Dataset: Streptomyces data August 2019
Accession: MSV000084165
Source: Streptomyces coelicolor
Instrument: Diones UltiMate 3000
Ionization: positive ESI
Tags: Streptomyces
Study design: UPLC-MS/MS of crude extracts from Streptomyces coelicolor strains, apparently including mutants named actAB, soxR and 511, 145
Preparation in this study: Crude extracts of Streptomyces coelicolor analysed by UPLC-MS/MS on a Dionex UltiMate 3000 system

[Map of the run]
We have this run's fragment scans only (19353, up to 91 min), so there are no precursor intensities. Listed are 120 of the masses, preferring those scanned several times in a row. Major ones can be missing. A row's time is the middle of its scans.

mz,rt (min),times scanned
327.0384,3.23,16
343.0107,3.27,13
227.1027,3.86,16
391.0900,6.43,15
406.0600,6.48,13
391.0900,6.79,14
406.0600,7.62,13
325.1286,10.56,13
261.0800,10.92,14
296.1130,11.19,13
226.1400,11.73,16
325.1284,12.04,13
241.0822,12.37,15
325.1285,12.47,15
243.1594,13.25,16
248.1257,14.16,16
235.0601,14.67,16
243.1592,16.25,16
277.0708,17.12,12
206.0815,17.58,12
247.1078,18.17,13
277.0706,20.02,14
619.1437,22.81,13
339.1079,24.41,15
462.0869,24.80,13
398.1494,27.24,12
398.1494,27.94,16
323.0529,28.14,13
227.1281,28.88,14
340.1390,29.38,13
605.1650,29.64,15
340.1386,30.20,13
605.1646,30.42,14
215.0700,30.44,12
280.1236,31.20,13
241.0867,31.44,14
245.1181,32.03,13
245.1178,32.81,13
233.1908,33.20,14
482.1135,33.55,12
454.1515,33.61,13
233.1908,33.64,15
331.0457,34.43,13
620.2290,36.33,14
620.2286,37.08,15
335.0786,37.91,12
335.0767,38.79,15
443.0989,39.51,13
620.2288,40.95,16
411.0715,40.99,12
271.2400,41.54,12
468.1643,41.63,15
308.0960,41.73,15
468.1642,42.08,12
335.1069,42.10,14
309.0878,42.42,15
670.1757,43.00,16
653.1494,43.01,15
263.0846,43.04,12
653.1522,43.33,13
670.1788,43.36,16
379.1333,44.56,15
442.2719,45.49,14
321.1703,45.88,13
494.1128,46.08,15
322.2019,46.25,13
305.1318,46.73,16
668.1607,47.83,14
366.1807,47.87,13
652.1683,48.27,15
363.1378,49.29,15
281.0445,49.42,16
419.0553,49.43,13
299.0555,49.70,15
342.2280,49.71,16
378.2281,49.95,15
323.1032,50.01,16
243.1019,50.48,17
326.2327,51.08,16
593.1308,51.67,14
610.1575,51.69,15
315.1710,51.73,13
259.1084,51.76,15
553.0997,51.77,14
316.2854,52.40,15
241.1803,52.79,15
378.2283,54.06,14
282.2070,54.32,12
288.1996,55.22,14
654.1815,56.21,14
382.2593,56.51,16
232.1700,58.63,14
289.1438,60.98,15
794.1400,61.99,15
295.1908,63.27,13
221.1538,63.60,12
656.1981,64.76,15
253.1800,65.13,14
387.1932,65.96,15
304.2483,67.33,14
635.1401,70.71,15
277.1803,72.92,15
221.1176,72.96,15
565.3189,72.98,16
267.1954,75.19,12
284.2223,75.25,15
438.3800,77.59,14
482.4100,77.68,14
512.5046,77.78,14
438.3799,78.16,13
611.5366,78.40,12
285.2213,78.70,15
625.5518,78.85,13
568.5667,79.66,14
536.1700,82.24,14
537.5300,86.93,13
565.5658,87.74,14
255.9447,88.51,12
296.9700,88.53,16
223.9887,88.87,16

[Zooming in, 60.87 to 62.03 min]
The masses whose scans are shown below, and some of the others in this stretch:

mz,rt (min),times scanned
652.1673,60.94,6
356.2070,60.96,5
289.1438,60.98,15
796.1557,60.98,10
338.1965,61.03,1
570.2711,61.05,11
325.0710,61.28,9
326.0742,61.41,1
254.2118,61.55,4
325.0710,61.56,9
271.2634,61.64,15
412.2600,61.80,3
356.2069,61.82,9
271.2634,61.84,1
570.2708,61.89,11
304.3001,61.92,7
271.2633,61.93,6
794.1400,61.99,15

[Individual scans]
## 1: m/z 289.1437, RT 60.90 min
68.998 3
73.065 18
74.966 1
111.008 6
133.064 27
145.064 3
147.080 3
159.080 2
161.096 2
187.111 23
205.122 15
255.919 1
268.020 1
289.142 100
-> Ion formula C17H21O4+; adduct and structure open. Estimated probability 0.99.
Annotated peaks:
289.142 = precursor
205.122 = C13H17O2+ (loss of C4H4O2)
187.111 = C13H15O+
161.096 = C11H13O+
159.080 = C11H11O+
147.080 = C10H11O+
145.064 = C10H9O+
133.064 = C9H9O+
111.008 = C5H3O3+
73.065 = C4H9O+
68.998 = C3HO2+

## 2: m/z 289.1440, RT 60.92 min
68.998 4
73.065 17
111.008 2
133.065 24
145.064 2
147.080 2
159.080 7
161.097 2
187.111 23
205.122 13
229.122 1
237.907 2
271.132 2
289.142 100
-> Ion formula C17H21O4+; adduct and structure open. Estimated probability 0.99.
Annotated peaks:
289.142 = precursor
271.132 = C17H19O3+ (loss of H2O)
229.122 = C15H17O2+ (loss of C2H4O2)
205.122 = C13H17O2+ (loss of C4H4O2)
187.111 = C13H15O+
161.097 = C11H13O+
159.080 = C11H11O+
147.080 = C10H11O+
145.064 = C10H9O+
133.065 = C9H9O+
111.008 = C5H3O3+
73.065 = C4H9O+
68.998 = C3HO2+

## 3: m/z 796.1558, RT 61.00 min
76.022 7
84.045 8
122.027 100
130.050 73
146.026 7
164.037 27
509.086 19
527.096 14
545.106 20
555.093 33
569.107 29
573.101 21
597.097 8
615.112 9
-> Tentative composition C37H34NO17S+. Estimated probability 0.53.
Annotated peaks:
597.097 = C36H21O7S+
545.106 = C29H21O11+
527.096 = C29H19O10+
509.086 = C29H17O9+
164.037 = C5H10NO3S+
146.026 = C5H8NO2S+
130.050 = C5H8NO3+
122.027 = C3H8NO2S+
84.045 = C4H6NO+
76.022 = C2H6NS+

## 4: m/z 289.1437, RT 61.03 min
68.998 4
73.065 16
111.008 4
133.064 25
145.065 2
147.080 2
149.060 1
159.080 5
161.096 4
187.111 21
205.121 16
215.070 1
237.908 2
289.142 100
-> Ion formula C17H21O4+; adduct and structure open. Estimated probability 0.99.
Annotated peaks:
289.142 = precursor
215.070 = C13H11O3+ (loss of C4H10O)
205.121 = C13H17O2+ (loss of C4H4O2)
187.111 = C13H15O+
161.096 = C11H13O+
159.080 = C11H11O+
149.060 = C9H9O2+
147.080 = C10H11O+
145.065 = C10H9O+
133.064 = C9H9O+
111.008 = C5H3O3+
73.065 = C4H9O+
68.998 = C3HO2+

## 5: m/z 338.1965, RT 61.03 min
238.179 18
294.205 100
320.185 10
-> Ion formula C18H28NO5+; adduct and structure open. Estimated probability 1.00.
Annotated peaks:
320.185 = C18H26NO4+ (loss of H2O)
294.205 = C17H28NO3+ (loss of CO2)
238.179 = C14H24NO2+

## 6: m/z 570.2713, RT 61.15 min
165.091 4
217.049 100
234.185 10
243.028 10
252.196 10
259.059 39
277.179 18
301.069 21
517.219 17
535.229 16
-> Candidate ion formulas, none certain: C31H40NO9+ 0.38.

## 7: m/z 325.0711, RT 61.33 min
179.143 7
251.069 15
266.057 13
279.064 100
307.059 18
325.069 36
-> Ion formula C18H13O6+; adduct and structure open. Estimated probability 1.00.
Candidates for C18H12O6 [M+H]+, with the chance of each:
Fluostatin C, CC12OC1C(O)c1c(cc(O)c3c1C(=O)c1cccc(O)c1-3)C2=O (0.30)
none of these (0.70)
Annotated peaks:
325.069 = precursor
307.059 = C18H11O5+ (loss of H2O)
279.064 = C17H11O4+ (loss of CH2O2)
266.057 = C16H10O4+•
251.069 = C16H11O3+ (loss of C2H2O3)

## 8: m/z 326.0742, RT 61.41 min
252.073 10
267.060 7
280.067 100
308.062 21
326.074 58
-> Ion formula C18H13O6+; adduct and structure open. What was isolated is the M+1 isotope of that ion.

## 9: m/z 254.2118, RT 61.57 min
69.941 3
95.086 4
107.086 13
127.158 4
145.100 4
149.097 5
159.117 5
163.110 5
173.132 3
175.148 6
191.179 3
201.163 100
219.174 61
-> Likely formula C15H24O2 ([M+NH4]+, ion C15H28NO2+). Estimated probability 0.86.
Annotated peaks:
219.174 = C15H23O+ (loss of H2O + NH3)
201.163 = C15H21+ (loss of 2 H2O + NH3)
175.148 = C13H19+
159.117 = C12H15+
107.086 = C8H11+

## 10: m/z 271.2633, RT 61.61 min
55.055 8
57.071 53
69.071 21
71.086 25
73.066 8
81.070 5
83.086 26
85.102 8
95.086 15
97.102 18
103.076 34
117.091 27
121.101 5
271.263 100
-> Likely formula C17H34O2 ([M+H]+, ion C17H35O2+). Estimated probability 0.97. Likely class: Fatty Acyls.
Candidates for C17H34O2 [M+H]+, with the chance of each:
Methyl hexadecanoate, CCCCCCCCCCCCCCCC(=O)OC (0.37)
none of these (0.63)
Annotated peaks:
271.263 = precursor
121.101 = C9H13+
117.091 = C6H13O2+
103.076 = C5H11O2+
97.102 = C7H13+
95.086 = C7H11+
85.102 = C6H13+
83.086 = C6H11+
81.070 = C6H9+
73.066 = C4H9O+
71.086 = C5H11+
69.071 = C5H9+
57.071 = C4H9+
55.055 = C4H7+

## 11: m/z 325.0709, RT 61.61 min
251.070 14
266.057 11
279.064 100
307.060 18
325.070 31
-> Ion formula C18H13O6+; adduct and structure open. Estimated probability 1.00.
Candidates for C18H12O6 [M+H]+, with the chance of each:
Fluostatin C, CC12OC1C(O)c1c(cc(O)c3c1C(=O)c1cccc(O)c1-3)C2=O (0.30)
none of these (0.70)
Annotated peaks:
325.070 = precursor
307.060 = C18H11O5+ (loss of H2O)
279.064 = C17H11O4+ (loss of CH2O2)
266.057 = C16H10O4+•
251.070 = C16H11O3+ (loss of C2H2O3)

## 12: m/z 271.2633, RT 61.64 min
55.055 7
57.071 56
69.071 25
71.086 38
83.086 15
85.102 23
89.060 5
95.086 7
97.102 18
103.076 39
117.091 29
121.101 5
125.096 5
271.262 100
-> Likely formula C17H34O2 ([M+H]+, ion C17H35O2+). Estimated probability 0.96.
Candidates for C17H34O2 [M+H]+, with the chance of each:
Methyl hexadecanoate, CCCCCCCCCCCCCCCC(=O)OC (0.37)
none of these (0.63)
Annotated peaks:
271.262 = precursor
125.096 = C8H13O+
121.101 = C9H13+
117.091 = C6H13O2+
103.076 = C5H11O2+
97.102 = C7H13+
95.086 = C7H11+
85.102 = C6H13+
83.086 = C6H11+
71.086 = C5H11+
69.071 = C5H9+
57.071 = C4H9+
55.055 = C4H7+

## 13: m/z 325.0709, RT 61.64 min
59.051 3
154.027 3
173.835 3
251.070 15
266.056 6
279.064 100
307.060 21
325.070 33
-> Ion formula C18H13O6+; adduct and structure open. Estimated probability 1.00.
Candidates for C18H12O6 [M+H]+, with the chance of each:
Fluostatin C, CC12OC1C(O)c1c(cc(O)c3c1C(=O)c1cccc(O)c1-3)C2=O (0.30)
none of these (0.70)
Annotated peaks:
325.070 = precursor
307.060 = C18H11O5+ (loss of H2O)
279.064 = C17H11O4+ (loss of CH2O2)
251.070 = C16H11O3+ (loss of C2H2O3)

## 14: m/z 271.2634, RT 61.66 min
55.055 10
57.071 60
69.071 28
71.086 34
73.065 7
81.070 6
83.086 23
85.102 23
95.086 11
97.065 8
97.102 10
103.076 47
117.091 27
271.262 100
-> Likely formula C17H34O2 ([M+H]+, ion C17H35O2+). Estimated probability 0.96.
Candidates for C17H34O2 [M+H]+, with the chance of each:
Methyl hexadecanoate, CCCCCCCCCCCCCCCC(=O)OC (0.37)
none of these (0.63)
Annotated peaks:
271.262 = precursor
117.091 = C6H13O2+
103.076 = C5H11O2+
97.102 = C7H13+
97.065 = C6H9O+
95.086 = C7H11+
85.102 = C6H13+
83.086 = C6H11+
81.070 = C6H9+
73.065 = C4H9O+
71.086 = C5H11+
69.071 = C5H9+
57.071 = C4H9+
55.055 = C4H7+

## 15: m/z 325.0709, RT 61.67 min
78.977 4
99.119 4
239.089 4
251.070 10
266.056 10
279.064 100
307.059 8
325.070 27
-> Ion formula C18H13O6+; adduct and structure open. Estimated probability 1.00.
Candidates for C18H12O6 [M+H]+, with the chance of each:
Fluostatin C, CC12OC1C(O)c1c(cc(O)c3c1C(=O)c1cccc(O)c1-3)C2=O (0.30)
none of these (0.70)
Annotated peaks:
325.070 = precursor
307.059 = C18H11O5+ (loss of H2O)
279.064 = C17H11O4+ (loss of CH2O2)
251.070 = C16H11O3+ (loss of C2H2O3)

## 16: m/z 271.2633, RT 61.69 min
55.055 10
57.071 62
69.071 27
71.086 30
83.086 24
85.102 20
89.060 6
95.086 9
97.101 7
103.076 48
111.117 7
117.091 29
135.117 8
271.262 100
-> Likely formula C17H34O2 ([M+H]+, ion C17H35O2+). Estimated probability 0.97.
Candidates for C17H34O2 [M+H]+, with the chance of each:
Methyl hexadecanoate, CCCCCCCCCCCCCCCC(=O)OC (0.38)
none of these (0.62)
Annotated peaks:
271.262 = precursor
135.117 = C10H15+
117.091 = C6H13O2+
111.117 = C8H15+
103.076 = C5H11O2+
97.101 = C7H13+
95.086 = C7H11+
85.102 = C6H13+
83.086 = C6H11+
71.086 = C5H11+
69.071 = C5H9+
57.071 = C4H9+

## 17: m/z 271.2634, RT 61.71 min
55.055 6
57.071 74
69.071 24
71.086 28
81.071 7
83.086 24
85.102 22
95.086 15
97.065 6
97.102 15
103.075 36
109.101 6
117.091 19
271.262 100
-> Likely formula C17H34O2 ([M+H]+, ion C17H35O2+). Estimated probability 0.97. Likely class: Fatty Acyls.
Candidates for C17H34O2 [M+H]+, with the chance of each:
Methyl hexadecanoate, CCCCCCCCCCCCCCCC(=O)OC (0.38)
none of these (0.62)
Annotated peaks:
271.262 = precursor
117.091 = C6H13O2+
109.101 = C8H13+
103.075 = C5H11O2+
97.102 = C7H13+
97.065 = C6H9O+
95.086 = C7H11+
85.102 = C6H13+
83.086 = C6H11+
81.071 = C6H9+
71.086 = C5H11+
69.071 = C5H9+
57.071 = C4H9+
55.055 = C4H7+

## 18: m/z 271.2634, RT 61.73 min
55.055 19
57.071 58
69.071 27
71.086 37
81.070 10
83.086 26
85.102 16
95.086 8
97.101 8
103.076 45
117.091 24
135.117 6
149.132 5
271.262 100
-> Likely formula C17H34O2 ([M+H]+, ion C17H35O2+). Estimated probability 0.96.
Candidates for C17H34O2 [M+H]+, with the chance of each:
Methyl hexadecanoate, CCCCCCCCCCCCCCCC(=O)OC (0.37)
none of these (0.63)
Annotated peaks:
271.262 = precursor
149.132 = C11H17+
135.117 = C10H15+
117.091 = C6H13O2+
103.076 = C5H11O2+
97.101 = C7H13+
95.086 = C7H11+
85.102 = C6H13+
83.086 = C6H11+
81.070 = C6H9+
71.086 = C5H11+
69.071 = C5H9+
57.071 = C4H9+
55.055 = C4H7+

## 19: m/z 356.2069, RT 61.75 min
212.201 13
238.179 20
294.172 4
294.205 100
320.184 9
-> Likely formula C18H29NO6 ([M+H]+, ion C18H30NO6+). Estimated probability 0.79.
Annotated peaks:
320.184 = C18H26NO4+ (loss of 2 H2O)
294.205 = C17H28NO3+ (loss of CH2O3)
238.179 = C14H24NO2+
212.201 = C13H26NO+

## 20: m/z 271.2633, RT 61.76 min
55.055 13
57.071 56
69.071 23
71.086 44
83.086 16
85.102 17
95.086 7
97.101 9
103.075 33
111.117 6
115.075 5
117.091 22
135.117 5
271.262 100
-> Likely formula C17H34O2 ([M+H]+, ion C17H35O2+). Estimated probability 0.96.
Candidates for C17H34O2 [M+H]+, with the chance of each:
Methyl hexadecanoate, CCCCCCCCCCCCCCCC(=O)OC (0.37)
none of these (0.63)
Annotated peaks:
271.262 = precursor
135.117 = C10H15+
117.091 = C6H13O2+
115.075 = C6H11O2+
111.117 = C8H15+
103.075 = C5H11O2+
97.101 = C7H13+
95.086 = C7H11+
85.102 = C6H13+
83.086 = C6H11+
71.086 = C5H11+
69.071 = C5H9+
57.071 = C4H9+
55.055 = C4H7+

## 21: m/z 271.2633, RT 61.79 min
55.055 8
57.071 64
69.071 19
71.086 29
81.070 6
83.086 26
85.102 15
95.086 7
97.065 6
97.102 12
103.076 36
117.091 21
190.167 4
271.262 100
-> Likely formula C17H34O2 ([M+H]+, ion C17H35O2+). Estimated probability 0.96.
Candidates for C17H34O2 [M+H]+, with the chance of each:
Methyl hexadecanoate, CCCCCCCCCCCCCCCC(=O)OC (0.37)
none of these (0.63)
Annotated peaks:
271.262 = precursor
117.091 = C6H13O2+
103.076 = C5H11O2+
97.102 = C7H13+
97.065 = C6H9O+
95.086 = C7H11+
85.102 = C6H13+
83.086 = C6H11+
81.070 = C6H9+
71.086 = C5H11+
69.071 = C5H9+
57.071 = C4H9+
55.055 = C4H7+

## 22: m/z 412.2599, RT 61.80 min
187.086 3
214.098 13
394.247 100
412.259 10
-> C24H34N3O3+ fits the precursor's mass; [M+H]+ of C24H33N3O3. Structure not assigned.
Annotated peaks:
412.259 = precursor
394.247 = C24H32N3O2+ (loss of H2O)
214.098 = C12H12N3O+

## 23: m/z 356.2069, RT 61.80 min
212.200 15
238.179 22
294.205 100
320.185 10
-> Ion formula C18H30NO6+; adduct and structure open. Estimated probability 0.95.
Annotated peaks:
320.185 = C18H26NO4+ (loss of 2 H2O)
294.205 = C17H28NO3+ (loss of CH2O3)
238.179 = C14H24NO2+
212.200 = C13H26NO+

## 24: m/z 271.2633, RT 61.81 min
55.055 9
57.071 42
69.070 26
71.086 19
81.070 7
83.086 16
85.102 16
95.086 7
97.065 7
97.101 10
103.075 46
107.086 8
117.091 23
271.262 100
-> Likely formula C17H34O2 ([M+H]+, ion C17H35O2+). Estimated probability 0.97. Likely class: Fatty Acyls.
Candidates for C17H34O2 [M+H]+, with the chance of each:
Methyl hexadecanoate, CCCCCCCCCCCCCCCC(=O)OC (0.37)
none of these (0.63)
Annotated peaks:
271.262 = precursor
117.091 = C6H13O2+
107.086 = C8H11+
103.075 = C5H11O2+
97.101 = C7H13+
97.065 = C6H9O+
95.086 = C7H11+
85.102 = C6H13+
83.086 = C6H11+
81.070 = C6H9+
71.086 = C5H11+
69.070 = C5H9+
57.071 = C4H9+
55.055 = C4H7+

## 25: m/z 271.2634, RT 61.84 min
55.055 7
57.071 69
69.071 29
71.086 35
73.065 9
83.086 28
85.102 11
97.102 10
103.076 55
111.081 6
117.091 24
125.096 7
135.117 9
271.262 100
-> Likely formula C17H34O2 ([M+H]+, ion C17H35O2+). Estimated probability 0.97. Likely class: Fatty Acyls.
Candidates for C17H34O2 [M+H]+, with the chance of each:
Methyl hexadecanoate, CCCCCCCCCCCCCCCC(=O)OC (0.37)
none of these (0.63)
Annotated peaks:
271.262 = precursor
135.117 = C10H15+
125.096 = C8H13O+
117.091 = C6H13O2+
111.081 = C7H11O+
103.076 = C5H11O2+
97.102 = C7H13+
85.102 = C6H13+
83.086 = C6H11+
73.065 = C4H9O+
71.086 = C5H11+
69.071 = C5H9+
57.071 = C4H9+
55.055 = C4H7+

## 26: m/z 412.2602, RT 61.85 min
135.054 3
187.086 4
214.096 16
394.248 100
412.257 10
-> Best formula C24H33N3O3 as [M+H]+; not identified further.
Annotated peaks:
412.257 = precursor
394.248 = C24H32N3O2+ (loss of H2O)
214.096 = C12H12N3O+

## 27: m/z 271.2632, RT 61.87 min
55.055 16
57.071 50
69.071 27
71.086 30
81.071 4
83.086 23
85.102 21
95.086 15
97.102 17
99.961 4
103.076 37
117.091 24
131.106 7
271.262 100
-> Likely formula C17H34O2 ([M+H]+, ion C17H35O2+). Estimated probability 0.96. Likely class: Fatty Acyls.
Candidates for C17H34O2 [M+H]+, with the chance of each:
Methyl hexadecanoate, CCCCCCCCCCCCCCCC(=O)OC (0.37)
none of these (0.63)
Annotated peaks:
271.262 = precursor
131.106 = C7H15O2+
117.091 = C6H13O2+
103.076 = C5H11O2+
97.102 = C7H13+
95.086 = C7H11+
85.102 = C6H13+
83.086 = C6H11+
81.071 = C6H9+
71.086 = C5H11+
69.071 = C5H9+
57.071 = C4H9+
55.055 = C4H7+

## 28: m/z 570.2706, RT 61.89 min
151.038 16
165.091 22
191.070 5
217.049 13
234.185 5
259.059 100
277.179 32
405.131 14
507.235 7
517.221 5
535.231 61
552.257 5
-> Candidate ion formulas, none certain: C31H40NO9+ 0.84. The first would be C31H39NO9 as [M+H]+. If C31H40NO9+: fragment formulas: 552.257 C31H38NO8+, 535.231 C31H35O8+, 517.221 C31H33O7+, 507.235 C30H35O7+, 277.179 C17H25O3+, 259.059 C14H11O5+, 234.185 C15H24NO+, 217.049 C12H9O4+, 191.070 C11H11O3+, 165.091 C10H13O2+, 151.038 C8H7O3+. Precursor loses H2O + NH3 to 535.231.

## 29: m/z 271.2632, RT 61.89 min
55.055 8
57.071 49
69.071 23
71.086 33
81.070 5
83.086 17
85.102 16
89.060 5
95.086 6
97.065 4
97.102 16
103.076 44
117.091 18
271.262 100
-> Likely formula C17H34O2 ([M+H]+, ion C17H35O2+). Estimated probability 0.97.
Candidates for C17H34O2 [M+H]+, with the chance of each:
Methyl hexadecanoate, CCCCCCCCCCCCCCCC(=O)OC (0.37)
none of these (0.63)
Annotated peaks:
271.262 = precursor
117.091 = C6H13O2+
103.076 = C5H11O2+
97.102 = C7H13+
97.065 = C6H9O+
95.086 = C7H11+
85.102 = C6H13+
83.086 = C6H11+
81.070 = C6H9+
71.086 = C5H11+
69.071 = C5H9+
57.071 = C4H9+
55.055 = C4H7+

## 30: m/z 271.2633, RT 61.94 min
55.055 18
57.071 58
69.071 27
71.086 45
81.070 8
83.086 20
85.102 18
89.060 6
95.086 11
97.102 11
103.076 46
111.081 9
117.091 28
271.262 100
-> Likely formula C17H34O2 ([M+H]+, ion C17H35O2+). Estimated probability 0.97.
Candidates for C17H34O2 [M+H]+, with the chance of each:
Methyl hexadecanoate, CCCCCCCCCCCCCCCC(=O)OC (0.38)
none of these (0.62)
Annotated peaks:
271.262 = precursor
117.091 = C6H13O2+
111.081 = C7H11O+
103.076 = C5H11O2+
97.102 = C7H13+
95.086 = C7H11+
85.102 = C6H13+
83.086 = C6H11+
81.070 = C6H9+
71.086 = C5H11+
69.071 = C5H9+
57.071 = C4H9+
55.055 = C4H7+

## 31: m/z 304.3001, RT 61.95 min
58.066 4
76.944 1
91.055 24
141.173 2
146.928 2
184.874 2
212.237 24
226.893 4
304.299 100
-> [M]+ of C21H38N; probably Benzododecinium, CCCCCCCCCCCC[N+](C)(C)Cc1ccccc1 or a near isomer. Estimated probability 0.71.
Annotated peaks:
304.299 = precursor
212.237 = C14H30N+ (loss of C7H8)
91.055 = C7H7+
58.066 = C3H8N+

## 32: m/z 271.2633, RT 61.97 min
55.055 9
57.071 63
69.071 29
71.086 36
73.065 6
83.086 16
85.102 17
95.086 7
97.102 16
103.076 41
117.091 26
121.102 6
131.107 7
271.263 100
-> Likely formula C17H34O2 ([M+H]+, ion C17H35O2+). Estimated probability 0.97.
Candidates for C17H34O2 [M+H]+, with the chance of each:
Methyl hexadecanoate, CCCCCCCCCCCCCCCC(=O)OC (0.37)
none of these (0.63)
Annotated peaks:
271.263 = precursor
131.107 = C7H15O2+
121.102 = C9H13+
117.091 = C6H13O2+
103.076 = C5H11O2+
97.102 = C7H13+
95.086 = C7H11+
85.102 = C6H13+
83.086 = C6H11+
73.065 = C4H9O+
71.086 = C5H11+
69.071 = C5H9+
57.071 = C4H9+
55.055 = C4H7+

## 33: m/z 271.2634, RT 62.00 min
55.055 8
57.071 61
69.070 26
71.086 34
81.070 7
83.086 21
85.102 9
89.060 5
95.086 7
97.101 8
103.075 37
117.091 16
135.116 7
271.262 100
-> Likely formula C17H34O2 ([M+H]+, ion C17H35O2+). Estimated probability 0.96.
Candidates for C17H34O2 [M+H]+, with the chance of each:
Methyl hexadecanoate, CCCCCCCCCCCCCCCC(=O)OC (0.37)
none of these (0.63)
Annotated peaks:
271.262 = precursor
135.116 = C10H15+
117.091 = C6H13O2+
103.075 = C5H11O2+
97.101 = C7H13+
95.086 = C7H11+
85.102 = C6H13+
83.086 = C6H11+
81.070 = C6H9+
71.086 = C5H11+
69.070 = C5H9+
57.071 = C4H9+

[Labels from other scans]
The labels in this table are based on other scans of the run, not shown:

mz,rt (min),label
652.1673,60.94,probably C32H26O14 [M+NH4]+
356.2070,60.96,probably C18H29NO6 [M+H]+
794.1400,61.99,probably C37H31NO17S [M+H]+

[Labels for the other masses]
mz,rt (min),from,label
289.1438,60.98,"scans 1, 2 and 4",C17H21O4+
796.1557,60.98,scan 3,tentatively C37H34NO17S+
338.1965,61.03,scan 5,C18H28NO5+
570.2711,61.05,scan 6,not assigned
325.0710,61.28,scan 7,C18H13O6+
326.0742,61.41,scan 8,perhaps an isotope peak of C18H13O6+
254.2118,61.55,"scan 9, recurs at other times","probably C15H24O2 [M+NH4]+ (perhaps background, or a peak's tail)"
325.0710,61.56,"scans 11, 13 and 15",C18H13O6+
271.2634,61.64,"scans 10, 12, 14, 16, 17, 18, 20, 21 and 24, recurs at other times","probably C17H34O2 [M+H]+ (perhaps background, or a peak's tail)"
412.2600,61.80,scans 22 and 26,probably C24H33N3O3 [M+H]+
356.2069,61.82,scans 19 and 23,probably C18H29NO6 [M+H]+
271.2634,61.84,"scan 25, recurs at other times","probably C17H34O2 [M+H]+ (perhaps background, or a peak's tail)"
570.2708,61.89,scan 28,not assigned
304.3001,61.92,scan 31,"likely Benzododecinium or an isomer, C21H38N [M]+, usually a lab contaminant"
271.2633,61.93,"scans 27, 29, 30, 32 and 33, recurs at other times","probably C17H34O2 [M+H]+ (perhaps background, or a peak's tail)"